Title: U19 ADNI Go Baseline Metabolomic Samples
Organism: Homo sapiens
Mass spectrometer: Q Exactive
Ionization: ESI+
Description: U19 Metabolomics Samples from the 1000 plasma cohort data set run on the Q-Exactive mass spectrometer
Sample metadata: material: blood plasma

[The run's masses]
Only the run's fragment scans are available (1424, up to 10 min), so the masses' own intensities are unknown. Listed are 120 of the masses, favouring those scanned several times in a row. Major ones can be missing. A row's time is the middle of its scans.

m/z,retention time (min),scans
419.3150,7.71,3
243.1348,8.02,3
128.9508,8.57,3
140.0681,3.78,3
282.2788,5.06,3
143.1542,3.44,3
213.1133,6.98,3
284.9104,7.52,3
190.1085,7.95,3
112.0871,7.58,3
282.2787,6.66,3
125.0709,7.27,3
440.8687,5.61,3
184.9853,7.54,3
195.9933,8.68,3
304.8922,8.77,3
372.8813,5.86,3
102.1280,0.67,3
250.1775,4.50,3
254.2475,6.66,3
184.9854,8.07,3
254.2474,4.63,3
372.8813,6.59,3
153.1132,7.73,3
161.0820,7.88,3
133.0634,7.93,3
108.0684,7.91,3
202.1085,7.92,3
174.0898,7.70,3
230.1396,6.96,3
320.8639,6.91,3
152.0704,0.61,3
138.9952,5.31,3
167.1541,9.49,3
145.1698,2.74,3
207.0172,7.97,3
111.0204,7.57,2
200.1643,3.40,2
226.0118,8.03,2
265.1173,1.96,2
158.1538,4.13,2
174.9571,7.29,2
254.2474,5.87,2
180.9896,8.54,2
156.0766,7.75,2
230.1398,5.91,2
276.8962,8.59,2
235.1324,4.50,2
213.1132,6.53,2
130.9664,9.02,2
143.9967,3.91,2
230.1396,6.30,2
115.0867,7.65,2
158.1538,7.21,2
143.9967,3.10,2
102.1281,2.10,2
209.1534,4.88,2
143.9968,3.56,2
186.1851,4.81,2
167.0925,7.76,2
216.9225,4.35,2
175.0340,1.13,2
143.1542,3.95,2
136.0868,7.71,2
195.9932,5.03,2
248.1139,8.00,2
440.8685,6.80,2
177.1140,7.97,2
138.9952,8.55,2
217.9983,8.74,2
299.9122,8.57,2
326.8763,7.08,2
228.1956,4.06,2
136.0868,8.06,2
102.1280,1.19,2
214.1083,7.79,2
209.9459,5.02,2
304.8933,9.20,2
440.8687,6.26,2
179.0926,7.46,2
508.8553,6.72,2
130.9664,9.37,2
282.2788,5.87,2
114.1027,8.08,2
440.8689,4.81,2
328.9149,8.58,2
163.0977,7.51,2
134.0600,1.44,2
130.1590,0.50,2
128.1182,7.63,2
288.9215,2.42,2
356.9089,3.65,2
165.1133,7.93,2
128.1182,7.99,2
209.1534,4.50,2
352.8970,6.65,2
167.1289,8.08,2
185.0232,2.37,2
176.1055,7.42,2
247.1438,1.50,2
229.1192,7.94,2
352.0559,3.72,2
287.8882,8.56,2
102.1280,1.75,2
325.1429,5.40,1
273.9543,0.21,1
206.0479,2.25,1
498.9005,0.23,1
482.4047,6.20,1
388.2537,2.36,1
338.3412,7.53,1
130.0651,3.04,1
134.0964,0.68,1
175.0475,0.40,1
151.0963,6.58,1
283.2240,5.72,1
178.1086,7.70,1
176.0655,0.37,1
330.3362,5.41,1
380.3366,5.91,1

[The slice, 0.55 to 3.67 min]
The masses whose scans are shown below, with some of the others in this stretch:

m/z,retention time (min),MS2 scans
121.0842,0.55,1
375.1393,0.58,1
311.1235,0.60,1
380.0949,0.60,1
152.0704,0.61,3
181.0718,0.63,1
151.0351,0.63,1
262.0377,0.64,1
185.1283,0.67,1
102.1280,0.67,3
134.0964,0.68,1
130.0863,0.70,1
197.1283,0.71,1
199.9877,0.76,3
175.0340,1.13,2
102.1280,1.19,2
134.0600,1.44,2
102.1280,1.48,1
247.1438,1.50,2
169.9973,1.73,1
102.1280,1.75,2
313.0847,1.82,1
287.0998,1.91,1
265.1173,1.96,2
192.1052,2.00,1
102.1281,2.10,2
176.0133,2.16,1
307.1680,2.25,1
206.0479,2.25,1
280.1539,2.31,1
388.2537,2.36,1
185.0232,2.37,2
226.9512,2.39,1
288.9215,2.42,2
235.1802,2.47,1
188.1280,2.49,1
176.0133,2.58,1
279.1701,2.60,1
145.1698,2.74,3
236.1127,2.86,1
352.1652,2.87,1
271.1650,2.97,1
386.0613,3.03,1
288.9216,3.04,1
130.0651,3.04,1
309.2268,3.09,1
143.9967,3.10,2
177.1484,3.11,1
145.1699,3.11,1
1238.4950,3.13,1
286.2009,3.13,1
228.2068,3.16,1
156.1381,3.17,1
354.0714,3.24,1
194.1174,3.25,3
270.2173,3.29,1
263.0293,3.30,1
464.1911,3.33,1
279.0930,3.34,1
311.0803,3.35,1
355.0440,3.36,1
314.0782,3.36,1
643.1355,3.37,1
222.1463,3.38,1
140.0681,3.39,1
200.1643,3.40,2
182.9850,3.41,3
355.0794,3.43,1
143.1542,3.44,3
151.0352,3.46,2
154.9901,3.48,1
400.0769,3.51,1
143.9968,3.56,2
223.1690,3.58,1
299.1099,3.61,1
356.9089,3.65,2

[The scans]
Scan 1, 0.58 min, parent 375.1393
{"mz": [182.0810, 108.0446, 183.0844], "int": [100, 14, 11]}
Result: Tentatively COc1cc(NC(C)=O)ccc1OC1OC(C(=O)O)C(O)C(O)C1O or a related isomer (C15H19NO9, [M+NH4]+). (p = 0.63).
Annotated peaks:
182.0810 = C9H12NO3+ (C6H11NO6 lost)
108.0446 = C6H6NO+

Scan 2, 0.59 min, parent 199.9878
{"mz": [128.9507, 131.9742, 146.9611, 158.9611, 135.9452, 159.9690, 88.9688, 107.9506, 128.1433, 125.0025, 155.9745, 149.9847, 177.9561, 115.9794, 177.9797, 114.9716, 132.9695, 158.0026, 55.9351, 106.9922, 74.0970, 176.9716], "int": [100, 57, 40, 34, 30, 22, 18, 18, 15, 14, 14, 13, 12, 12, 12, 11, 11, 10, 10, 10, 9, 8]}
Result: Reads as inorganic or metal-containing ion. (p = 0.80)

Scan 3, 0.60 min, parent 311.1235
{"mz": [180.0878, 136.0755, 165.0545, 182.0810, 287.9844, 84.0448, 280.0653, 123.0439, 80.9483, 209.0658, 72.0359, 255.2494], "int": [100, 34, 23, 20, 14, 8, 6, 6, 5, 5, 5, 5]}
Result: Likely Glutamyltyrosine, NC(CCC(=O)NC(Cc1ccc(O)cc1)C(=O)O)C(=O)O (C14H18N2O6, [M+H]+). (p = 0.83). Likely class: Carboxylic acids and derivatives. This scan alone may not settle the call.
Possible structures for C14H18N2O6 [M+H]+ (probability):
Glutamyltyrosine, NC(CCC(=O)NC(Cc1ccc(O)cc1)C(=O)O)C(=O)O 0.83
none of these 0.17
Annotated peaks:
182.0810 = C9H12NO3+ (C5H7NO3 lost)
180.0878 = C6H14NO5+ (C8H5NO lost)
165.0545 = C9H9O3+ (C5H10N2O3 lost)
136.0755 = C8H10NO+ tyrosine immonium
123.0439 = C7H7O2+ (C7H12N2O4 lost)
84.0448 = C4H6NO+

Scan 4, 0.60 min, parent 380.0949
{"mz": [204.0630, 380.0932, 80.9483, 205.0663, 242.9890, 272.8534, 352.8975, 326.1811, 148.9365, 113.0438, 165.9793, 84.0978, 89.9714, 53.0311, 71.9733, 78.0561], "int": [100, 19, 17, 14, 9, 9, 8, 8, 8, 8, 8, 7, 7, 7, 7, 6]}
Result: Comes out with scan 1, and the two masses fit one molecule, C15H19NO9, as [M+NH4]+ there and [M+Na]+ here. So this ion is probably C15H19NNaO9+.
Annotated peaks:
380.0932 = C15H19NNaO9+ precursor
204.0630 = C9H11NNaO3+ (C6H8O6 lost)

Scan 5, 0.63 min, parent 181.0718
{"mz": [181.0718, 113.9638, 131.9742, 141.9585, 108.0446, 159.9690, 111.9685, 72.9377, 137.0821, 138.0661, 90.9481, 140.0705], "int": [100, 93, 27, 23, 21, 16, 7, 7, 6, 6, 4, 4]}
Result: Ion formula C7H9N4O2+; adduct and structure open. Some main peaks are unassigned, so the spectrum may be mixed.

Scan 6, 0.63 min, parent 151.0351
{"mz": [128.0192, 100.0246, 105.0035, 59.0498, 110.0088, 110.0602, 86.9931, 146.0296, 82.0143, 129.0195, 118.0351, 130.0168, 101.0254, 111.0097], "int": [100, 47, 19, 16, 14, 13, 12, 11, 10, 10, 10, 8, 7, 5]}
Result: Probably not a sample metabolite as such: magnesium adduct ion, MgC5H7N2O2+. (p = 0.79)

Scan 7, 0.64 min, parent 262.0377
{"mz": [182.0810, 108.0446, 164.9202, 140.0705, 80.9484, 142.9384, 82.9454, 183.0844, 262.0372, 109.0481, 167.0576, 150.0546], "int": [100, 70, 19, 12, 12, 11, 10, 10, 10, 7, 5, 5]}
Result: Ion formula probably C9H12NO6S+. This ion alone may not settle the call. (p = 0.64).
Annotated peaks:
262.0372 = C9H12NO6S+ precursor
182.0810 = C9H12NO3+ (SO3 lost)
150.0546 = C8H8NO2+ (CH4O4S lost)
140.0705 = C7H10NO2+ (C2H2O4S lost)
108.0446 = C6H6NO+ (C3H6O5S lost)

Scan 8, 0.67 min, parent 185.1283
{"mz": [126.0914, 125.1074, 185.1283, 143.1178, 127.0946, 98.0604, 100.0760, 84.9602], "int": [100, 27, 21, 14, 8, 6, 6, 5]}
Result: Tentatively N-[3-(2-oxopyrrolidin-1-yl)propyl]acetamide, CC(=O)NCCCN1CCCC1=O (C9H16N2O2, [M+H]+). (p = 0.51).
Possible structures for C9H16N2O2 [M+H]+ (probability):
N-[3-(2-oxopyrrolidin-1-yl)propyl]acetamide, CC(=O)NCCCN1CCCC1=O 0.51
none of these 0.49
Annotated peaks:
185.1283 = C9H17N2O2+ precursor
143.1178 = C7H15N2O+ (C2H2O lost)
126.0914 = C7H12NO+ (C2H5NO lost)
125.1074 = C7H13N2+ (C2H4O2 lost)
100.0760 = C5H10NO+ (C4H7NO lost)
98.0604 = C5H8NO+ (C4H9NO lost)

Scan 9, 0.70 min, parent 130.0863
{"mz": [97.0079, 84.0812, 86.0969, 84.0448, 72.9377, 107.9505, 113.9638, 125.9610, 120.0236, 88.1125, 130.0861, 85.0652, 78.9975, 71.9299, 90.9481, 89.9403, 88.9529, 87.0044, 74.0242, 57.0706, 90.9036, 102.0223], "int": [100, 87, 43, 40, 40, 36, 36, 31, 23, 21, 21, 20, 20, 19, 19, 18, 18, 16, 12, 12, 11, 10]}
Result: Ion formula C6H12NO2+; adduct and structure open. Some main peaks are unassigned, so the spectrum may be mixed.

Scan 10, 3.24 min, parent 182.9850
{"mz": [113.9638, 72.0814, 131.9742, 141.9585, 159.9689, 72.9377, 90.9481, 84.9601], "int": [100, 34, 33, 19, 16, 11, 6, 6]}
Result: Probably not a sample metabolite as such: iron adduct ion, FeC5H7N2O2+. (p = 0.82)

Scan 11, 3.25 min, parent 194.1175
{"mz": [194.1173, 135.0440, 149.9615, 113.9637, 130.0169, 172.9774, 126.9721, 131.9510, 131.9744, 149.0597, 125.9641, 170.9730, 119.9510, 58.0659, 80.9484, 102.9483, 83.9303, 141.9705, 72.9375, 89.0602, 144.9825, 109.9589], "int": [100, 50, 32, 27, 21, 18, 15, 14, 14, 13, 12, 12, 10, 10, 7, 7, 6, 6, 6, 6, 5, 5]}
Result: Ion formula C11H16NO2+; adduct and structure open. This scan alone may not settle the call.

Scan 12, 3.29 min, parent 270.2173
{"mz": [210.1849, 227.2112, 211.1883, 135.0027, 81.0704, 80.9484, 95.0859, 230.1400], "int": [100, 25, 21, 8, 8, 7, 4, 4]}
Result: Neutral losses: HNCO to 227.2112. Formula candidates: C14H28N3O2+ 0.72. Top candidate: [M+H]+ of C14H27N3O2. If C14H28N3O2+: peaks explained: 227.2112 C13H27N2O+, 210.1849 C13H24NO+, 95.0859 C7H11+, 81.0704 C6H9+.

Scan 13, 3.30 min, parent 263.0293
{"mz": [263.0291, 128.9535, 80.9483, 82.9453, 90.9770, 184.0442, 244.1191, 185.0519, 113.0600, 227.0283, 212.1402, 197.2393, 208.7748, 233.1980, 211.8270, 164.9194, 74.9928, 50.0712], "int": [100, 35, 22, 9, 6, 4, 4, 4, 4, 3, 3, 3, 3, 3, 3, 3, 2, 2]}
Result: Reads as inorganic or metal-containing ion. (p = 0.80)

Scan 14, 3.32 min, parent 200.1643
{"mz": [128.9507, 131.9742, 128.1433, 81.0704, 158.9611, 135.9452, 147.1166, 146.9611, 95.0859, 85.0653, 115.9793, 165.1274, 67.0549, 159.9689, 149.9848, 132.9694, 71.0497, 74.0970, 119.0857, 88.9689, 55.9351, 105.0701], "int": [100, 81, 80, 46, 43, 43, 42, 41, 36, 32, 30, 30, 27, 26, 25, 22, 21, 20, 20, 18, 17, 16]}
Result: Ion formula probably C11H22NO2+. This scan alone may not settle the call. Some main peaks are unassigned, so the spectrum may be mixed.

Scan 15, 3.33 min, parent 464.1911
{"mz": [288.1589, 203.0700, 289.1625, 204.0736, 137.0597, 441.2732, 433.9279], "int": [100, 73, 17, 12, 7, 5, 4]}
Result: Likely formula C23H29NO9 ([M+H]+, ion C23H30NO9+). (p = 0.90). Likely class: Organooxygen compounds. This scan alone may not settle the call.
Possible structures for C23H29NO9 [M+H]+ (probability):
COc1cc(C=CC=CC(=O)N2CCCCC2)ccc1OC1OC(C(=O)O)C(O)C(O)C1O (in silico) 0.18
none of these 0.82
Annotated peaks:
288.1589 = C17H22NO3+ (C6H8O6 lost)
203.0700 = C12H11O3+
137.0597 = C8H9O2+

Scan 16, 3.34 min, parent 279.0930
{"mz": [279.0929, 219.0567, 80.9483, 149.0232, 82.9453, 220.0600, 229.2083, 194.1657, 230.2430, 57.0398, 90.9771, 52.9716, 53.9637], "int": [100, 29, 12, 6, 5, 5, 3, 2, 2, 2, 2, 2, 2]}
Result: Ion formula C18H16OP+; adduct and structure open. This scan alone may not settle the call.

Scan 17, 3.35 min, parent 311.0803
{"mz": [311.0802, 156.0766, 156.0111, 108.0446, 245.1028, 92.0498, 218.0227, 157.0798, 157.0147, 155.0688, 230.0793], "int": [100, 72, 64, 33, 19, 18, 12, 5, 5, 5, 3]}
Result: [M+H]+ of Sulfadimethoxine (C12H14N4O4S); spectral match. COc1cc(NS(=O)(=O)c2ccc(N)cc2)nc(OC)n1 The isomer Sulfadoxine (COc1ncnc(NS(=O)(=O)c2ccc(N)cc2)c1OC) fits about as well. Compound class: Benzenoids > Benzene and substituted derivatives.
Annotated peaks:
311.0802 = C12H15N4O4S+ precursor
245.1028 = C12H13N4O2+ (H2O2S lost)
218.0227 = C6H8N3O4S+ (C6H7N lost)
156.0766 = C6H10N3O2+ (C6H5NO2S lost)
156.0111 = C6H6NO2S+ (C6H9N3O2 lost)
108.0446 = C6H6NO+
92.0498 = C6H6N+

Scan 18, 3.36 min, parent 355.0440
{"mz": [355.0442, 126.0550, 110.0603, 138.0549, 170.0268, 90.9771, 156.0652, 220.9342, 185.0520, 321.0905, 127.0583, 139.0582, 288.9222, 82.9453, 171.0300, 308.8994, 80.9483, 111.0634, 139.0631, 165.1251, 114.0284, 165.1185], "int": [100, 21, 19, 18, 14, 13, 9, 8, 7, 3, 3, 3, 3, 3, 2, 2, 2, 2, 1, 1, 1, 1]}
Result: Comes out with scan 17, and the two masses fit one molecule, C12H14N4O4S, as [M+H]+ there and [M+2Na-H]+ here. From this scan alone: Reads as inorganic or metal-containing ion. This scan alone may not settle the call. (p = 0.78)

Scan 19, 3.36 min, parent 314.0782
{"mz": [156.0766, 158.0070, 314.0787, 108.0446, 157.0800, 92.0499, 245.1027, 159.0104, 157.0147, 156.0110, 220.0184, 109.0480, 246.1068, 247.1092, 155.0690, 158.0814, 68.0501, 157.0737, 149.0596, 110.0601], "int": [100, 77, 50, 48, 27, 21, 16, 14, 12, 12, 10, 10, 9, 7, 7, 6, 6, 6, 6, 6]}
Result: Small ions: 156.0766 C6H10N3O2+, 110.0601 C6H8NO+, 108.0446 C6H6NO+, 92.0499 C6H6N+.

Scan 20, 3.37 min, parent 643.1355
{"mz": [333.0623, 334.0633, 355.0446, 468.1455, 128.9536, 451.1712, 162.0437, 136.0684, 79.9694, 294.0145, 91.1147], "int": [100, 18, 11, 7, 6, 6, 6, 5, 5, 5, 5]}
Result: Appears at about the same time as scan 17, and together they fit one molecule, C12H14N4O4S, as [M+H]+ there and [2M+Na]+ here. Likely Sulfadimethoxine, COc1cc(NS(=O)(=O)c2ccc(N)cc2)nc(OC)n1 (C12H14N4O4S, [2M+Na]+). (p = 0.74) Likely class: Benzene and substituted derivatives. This ion alone may not settle the call.

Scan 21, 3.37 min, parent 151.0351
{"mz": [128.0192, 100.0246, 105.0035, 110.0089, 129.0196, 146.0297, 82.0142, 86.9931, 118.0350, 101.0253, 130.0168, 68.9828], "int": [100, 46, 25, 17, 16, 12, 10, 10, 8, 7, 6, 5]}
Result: Probably not a sample metabolite as such: magnesium adduct ion, MgC5H7N2O2+. (p = 0.79)

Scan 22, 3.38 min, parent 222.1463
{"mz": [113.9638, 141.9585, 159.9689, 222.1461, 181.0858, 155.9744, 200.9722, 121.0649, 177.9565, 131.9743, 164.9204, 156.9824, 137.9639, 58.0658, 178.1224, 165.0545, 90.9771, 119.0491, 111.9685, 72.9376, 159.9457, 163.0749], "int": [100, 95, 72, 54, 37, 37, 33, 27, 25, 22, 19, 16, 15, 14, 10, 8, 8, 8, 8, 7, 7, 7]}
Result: Reads as inorganic or metal-containing ion. (p = 0.80)

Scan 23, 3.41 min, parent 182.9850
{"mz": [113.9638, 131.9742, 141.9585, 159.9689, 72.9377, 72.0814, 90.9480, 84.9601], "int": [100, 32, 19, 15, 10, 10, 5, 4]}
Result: Reads as inorganic or metal-containing ion. (p = 0.80)

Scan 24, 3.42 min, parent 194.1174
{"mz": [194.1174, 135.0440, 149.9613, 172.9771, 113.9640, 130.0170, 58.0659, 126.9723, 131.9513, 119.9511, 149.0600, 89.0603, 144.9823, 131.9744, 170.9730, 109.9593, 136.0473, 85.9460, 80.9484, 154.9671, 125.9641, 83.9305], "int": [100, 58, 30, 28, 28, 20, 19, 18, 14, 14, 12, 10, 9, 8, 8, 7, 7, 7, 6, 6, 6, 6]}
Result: Ion formula C11H16NO2+; adduct and structure open. This scan alone may not settle the call.

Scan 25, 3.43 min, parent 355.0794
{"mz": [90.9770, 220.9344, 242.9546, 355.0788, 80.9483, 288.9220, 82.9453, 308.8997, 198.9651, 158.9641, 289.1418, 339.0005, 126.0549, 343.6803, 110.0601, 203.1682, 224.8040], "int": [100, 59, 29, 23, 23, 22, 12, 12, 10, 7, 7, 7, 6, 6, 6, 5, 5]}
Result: Small ions: 126.0549 C6H8NO2+, 110.0601 C6H8NO+.

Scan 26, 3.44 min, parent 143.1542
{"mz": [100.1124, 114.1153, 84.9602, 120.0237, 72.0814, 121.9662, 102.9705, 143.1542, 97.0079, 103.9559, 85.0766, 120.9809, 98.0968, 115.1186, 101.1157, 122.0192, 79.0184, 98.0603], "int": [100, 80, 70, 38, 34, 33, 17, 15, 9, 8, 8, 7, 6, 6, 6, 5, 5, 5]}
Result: Likely formula C8H18N2 ([M+H]+, ion C8H19N2+). (p = 0.73).
Annotated peaks:
143.1542 = C8H19N2+ precursor
100.1124 = C6H14N+ (C2H5N lost)
98.0968 = C6H12N+ (C2H7N lost)
85.0766 = C4H9N2+ (C4H10 lost)
72.0814 = C4H10N+ (C4H9N lost)

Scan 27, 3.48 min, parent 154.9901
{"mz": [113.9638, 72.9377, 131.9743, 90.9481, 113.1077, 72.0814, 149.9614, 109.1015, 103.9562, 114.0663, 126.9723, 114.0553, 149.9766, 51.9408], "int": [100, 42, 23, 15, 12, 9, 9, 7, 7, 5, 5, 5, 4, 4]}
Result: Reads as inorganic or metal-containing ion. (p = 0.80)

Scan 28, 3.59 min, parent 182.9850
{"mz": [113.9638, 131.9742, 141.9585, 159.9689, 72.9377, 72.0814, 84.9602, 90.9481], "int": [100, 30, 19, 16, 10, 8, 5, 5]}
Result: Reads as inorganic or metal-containing ion. (p = 0.80)

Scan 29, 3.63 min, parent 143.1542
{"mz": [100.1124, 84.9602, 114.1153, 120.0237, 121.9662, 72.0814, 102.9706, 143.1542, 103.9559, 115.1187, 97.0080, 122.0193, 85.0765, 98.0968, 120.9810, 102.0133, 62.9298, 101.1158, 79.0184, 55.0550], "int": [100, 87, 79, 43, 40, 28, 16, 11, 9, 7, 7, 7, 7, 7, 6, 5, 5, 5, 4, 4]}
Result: Likely formula C8H18N2 ([M+H]+, ion C8H19N2+). (p = 0.74).
Annotated peaks:
143.1542 = C8H19N2+ precursor
100.1124 = C6H14N+ (C2H5N lost)
98.0968 = C6H12N+ (C2H7N lost)
85.0765 = C4H9N2+ (C4H10 lost)
72.0814 = C4H10N+ (C4H9N lost)
55.0550 = C4H7+ (C4H12N2 lost)

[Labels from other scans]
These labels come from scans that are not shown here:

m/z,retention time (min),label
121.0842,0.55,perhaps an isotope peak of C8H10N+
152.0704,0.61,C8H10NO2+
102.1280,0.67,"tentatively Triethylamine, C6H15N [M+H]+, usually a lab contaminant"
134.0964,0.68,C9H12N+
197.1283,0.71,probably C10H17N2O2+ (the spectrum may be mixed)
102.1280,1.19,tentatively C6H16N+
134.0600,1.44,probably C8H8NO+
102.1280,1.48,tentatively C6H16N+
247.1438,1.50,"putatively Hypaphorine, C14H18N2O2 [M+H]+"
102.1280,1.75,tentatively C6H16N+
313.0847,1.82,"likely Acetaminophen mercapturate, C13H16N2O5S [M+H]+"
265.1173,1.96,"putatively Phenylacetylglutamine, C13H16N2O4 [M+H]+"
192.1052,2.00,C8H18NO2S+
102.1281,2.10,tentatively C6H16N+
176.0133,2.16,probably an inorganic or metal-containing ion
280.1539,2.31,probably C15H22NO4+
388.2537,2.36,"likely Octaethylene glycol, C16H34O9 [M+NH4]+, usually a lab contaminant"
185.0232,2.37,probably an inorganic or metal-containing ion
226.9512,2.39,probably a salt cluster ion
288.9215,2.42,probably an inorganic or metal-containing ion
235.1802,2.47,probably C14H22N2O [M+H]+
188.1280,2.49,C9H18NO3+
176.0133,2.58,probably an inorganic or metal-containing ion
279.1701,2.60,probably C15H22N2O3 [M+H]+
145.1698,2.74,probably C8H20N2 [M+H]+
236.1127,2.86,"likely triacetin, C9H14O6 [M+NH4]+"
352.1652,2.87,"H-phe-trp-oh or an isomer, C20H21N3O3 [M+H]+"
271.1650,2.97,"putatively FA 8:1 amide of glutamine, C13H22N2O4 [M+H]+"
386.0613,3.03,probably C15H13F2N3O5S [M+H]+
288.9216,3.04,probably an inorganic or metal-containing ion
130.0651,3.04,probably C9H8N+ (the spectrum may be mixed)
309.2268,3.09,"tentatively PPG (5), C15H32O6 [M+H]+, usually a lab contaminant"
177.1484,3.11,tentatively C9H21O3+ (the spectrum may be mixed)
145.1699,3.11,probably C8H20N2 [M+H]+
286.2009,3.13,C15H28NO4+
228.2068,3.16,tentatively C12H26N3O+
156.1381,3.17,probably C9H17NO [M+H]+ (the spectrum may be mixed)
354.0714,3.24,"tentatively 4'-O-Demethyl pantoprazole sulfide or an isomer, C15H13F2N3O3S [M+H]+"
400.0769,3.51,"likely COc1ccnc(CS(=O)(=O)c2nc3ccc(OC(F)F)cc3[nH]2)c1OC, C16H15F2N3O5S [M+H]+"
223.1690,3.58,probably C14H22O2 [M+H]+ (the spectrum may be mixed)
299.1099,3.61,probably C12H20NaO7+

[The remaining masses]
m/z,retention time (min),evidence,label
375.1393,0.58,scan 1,"tentatively COc1cc(NC(C)=O)ccc1OC1OC(C(=O)O)C(O)C(O)C1O or an isomer, C15H19NO9 [M+NH4]+"
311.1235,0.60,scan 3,"likely Glutamyltyrosine, C14H18N2O6 [M+H]+"
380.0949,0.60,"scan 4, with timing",probably [M+Na]+ of the molecule that gives 375.1393 (tentatively COc1cc(NC(C)=O)ccc1OC1OC(C(=O)O)C(O)C(O)C1O or an isomer)
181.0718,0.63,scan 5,probably C7H9N4O2+ (the spectrum may be mixed)
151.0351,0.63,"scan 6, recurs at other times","probably a magnesium adduct ion (perhaps background, or a peak's tail)"
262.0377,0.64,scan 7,tentatively C9H12NO6S+
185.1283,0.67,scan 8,"tentatively N-[3-(2-oxopyrrolidin-1-yl)propyl]acetamide, C9H16N2O2 [M+H]+"
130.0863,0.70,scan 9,probably C6H12NO2+ (the spectrum may be mixed)
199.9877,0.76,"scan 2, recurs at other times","probably an inorganic or metal-containing ion (perhaps background, or a peak's tail)"
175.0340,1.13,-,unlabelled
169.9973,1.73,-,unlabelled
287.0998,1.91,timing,probably [M+Na]+ of the molecule that gives 265.1173 (putatively Phenylacetylglutamine)
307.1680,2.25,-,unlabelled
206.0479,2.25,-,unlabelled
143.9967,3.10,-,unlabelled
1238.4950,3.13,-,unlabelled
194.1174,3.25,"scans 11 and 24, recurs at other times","probably C11H16NO2+ (perhaps background, or a peak's tail)"
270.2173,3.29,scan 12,unlabelled
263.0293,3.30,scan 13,probably an inorganic or metal-containing ion
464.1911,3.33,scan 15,probably C23H29NO9 [M+H]+
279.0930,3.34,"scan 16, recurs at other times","probably C18H16OP+ (perhaps background, or a peak's tail)"
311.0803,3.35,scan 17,"putatively Sulfadimethoxine or an isomer, C12H14N4O4S [M+H]+, often an added standard"
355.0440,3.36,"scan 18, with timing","probably [M+2Na-H]+ of the molecule that gives 311.0803 (putatively Sulfadimethoxine or an isomer), often an added standard"
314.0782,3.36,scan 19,unlabelled
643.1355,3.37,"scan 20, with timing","probably [2M+Na]+ of the molecule that gives 311.0803 (putatively Sulfadimethoxine or an isomer), often an added standard"
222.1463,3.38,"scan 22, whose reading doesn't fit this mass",unlabelled
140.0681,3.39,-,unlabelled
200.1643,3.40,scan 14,tentatively C11H22NO2+ (the spectrum may be mixed)
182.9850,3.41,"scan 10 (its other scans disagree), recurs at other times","probably an iron adduct ion (perhaps background, or a peak's tail)"
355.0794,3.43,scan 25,unlabelled
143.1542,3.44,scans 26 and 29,probably C8H18N2 [M+H]+
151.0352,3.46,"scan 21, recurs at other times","probably a magnesium adduct ion (perhaps background, or a peak's tail)"
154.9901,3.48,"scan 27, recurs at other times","probably an inorganic or metal-containing ion (perhaps background, or a peak's tail)"
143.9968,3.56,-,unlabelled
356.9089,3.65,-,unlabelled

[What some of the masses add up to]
- At 0.58 min, 2 masses probably come from one molecule, tentatively COc1cc(NC(C)=O)ccc1OC1OC(C(=O)O)C(O)C(O)C1O or an isomer (C15H19NO9): 375.1393 [M+NH4]+ and 380.0949 [M+Na]+.
- At 1.96 min, 2 masses probably come from one molecule, putatively Phenylacetylglutamine (C13H16N2O4): 265.1173 [M+H]+ and 287.0998 [M+Na]+.
- At 3.35 min, 3 masses probably come from one molecule, putatively Sulfadimethoxine or an isomer (C12H14N4O4S), often an added standard: 311.0803 [M+H]+, 355.0440 [M+2Na-H]+ and 643.1355 [2M+Na]+.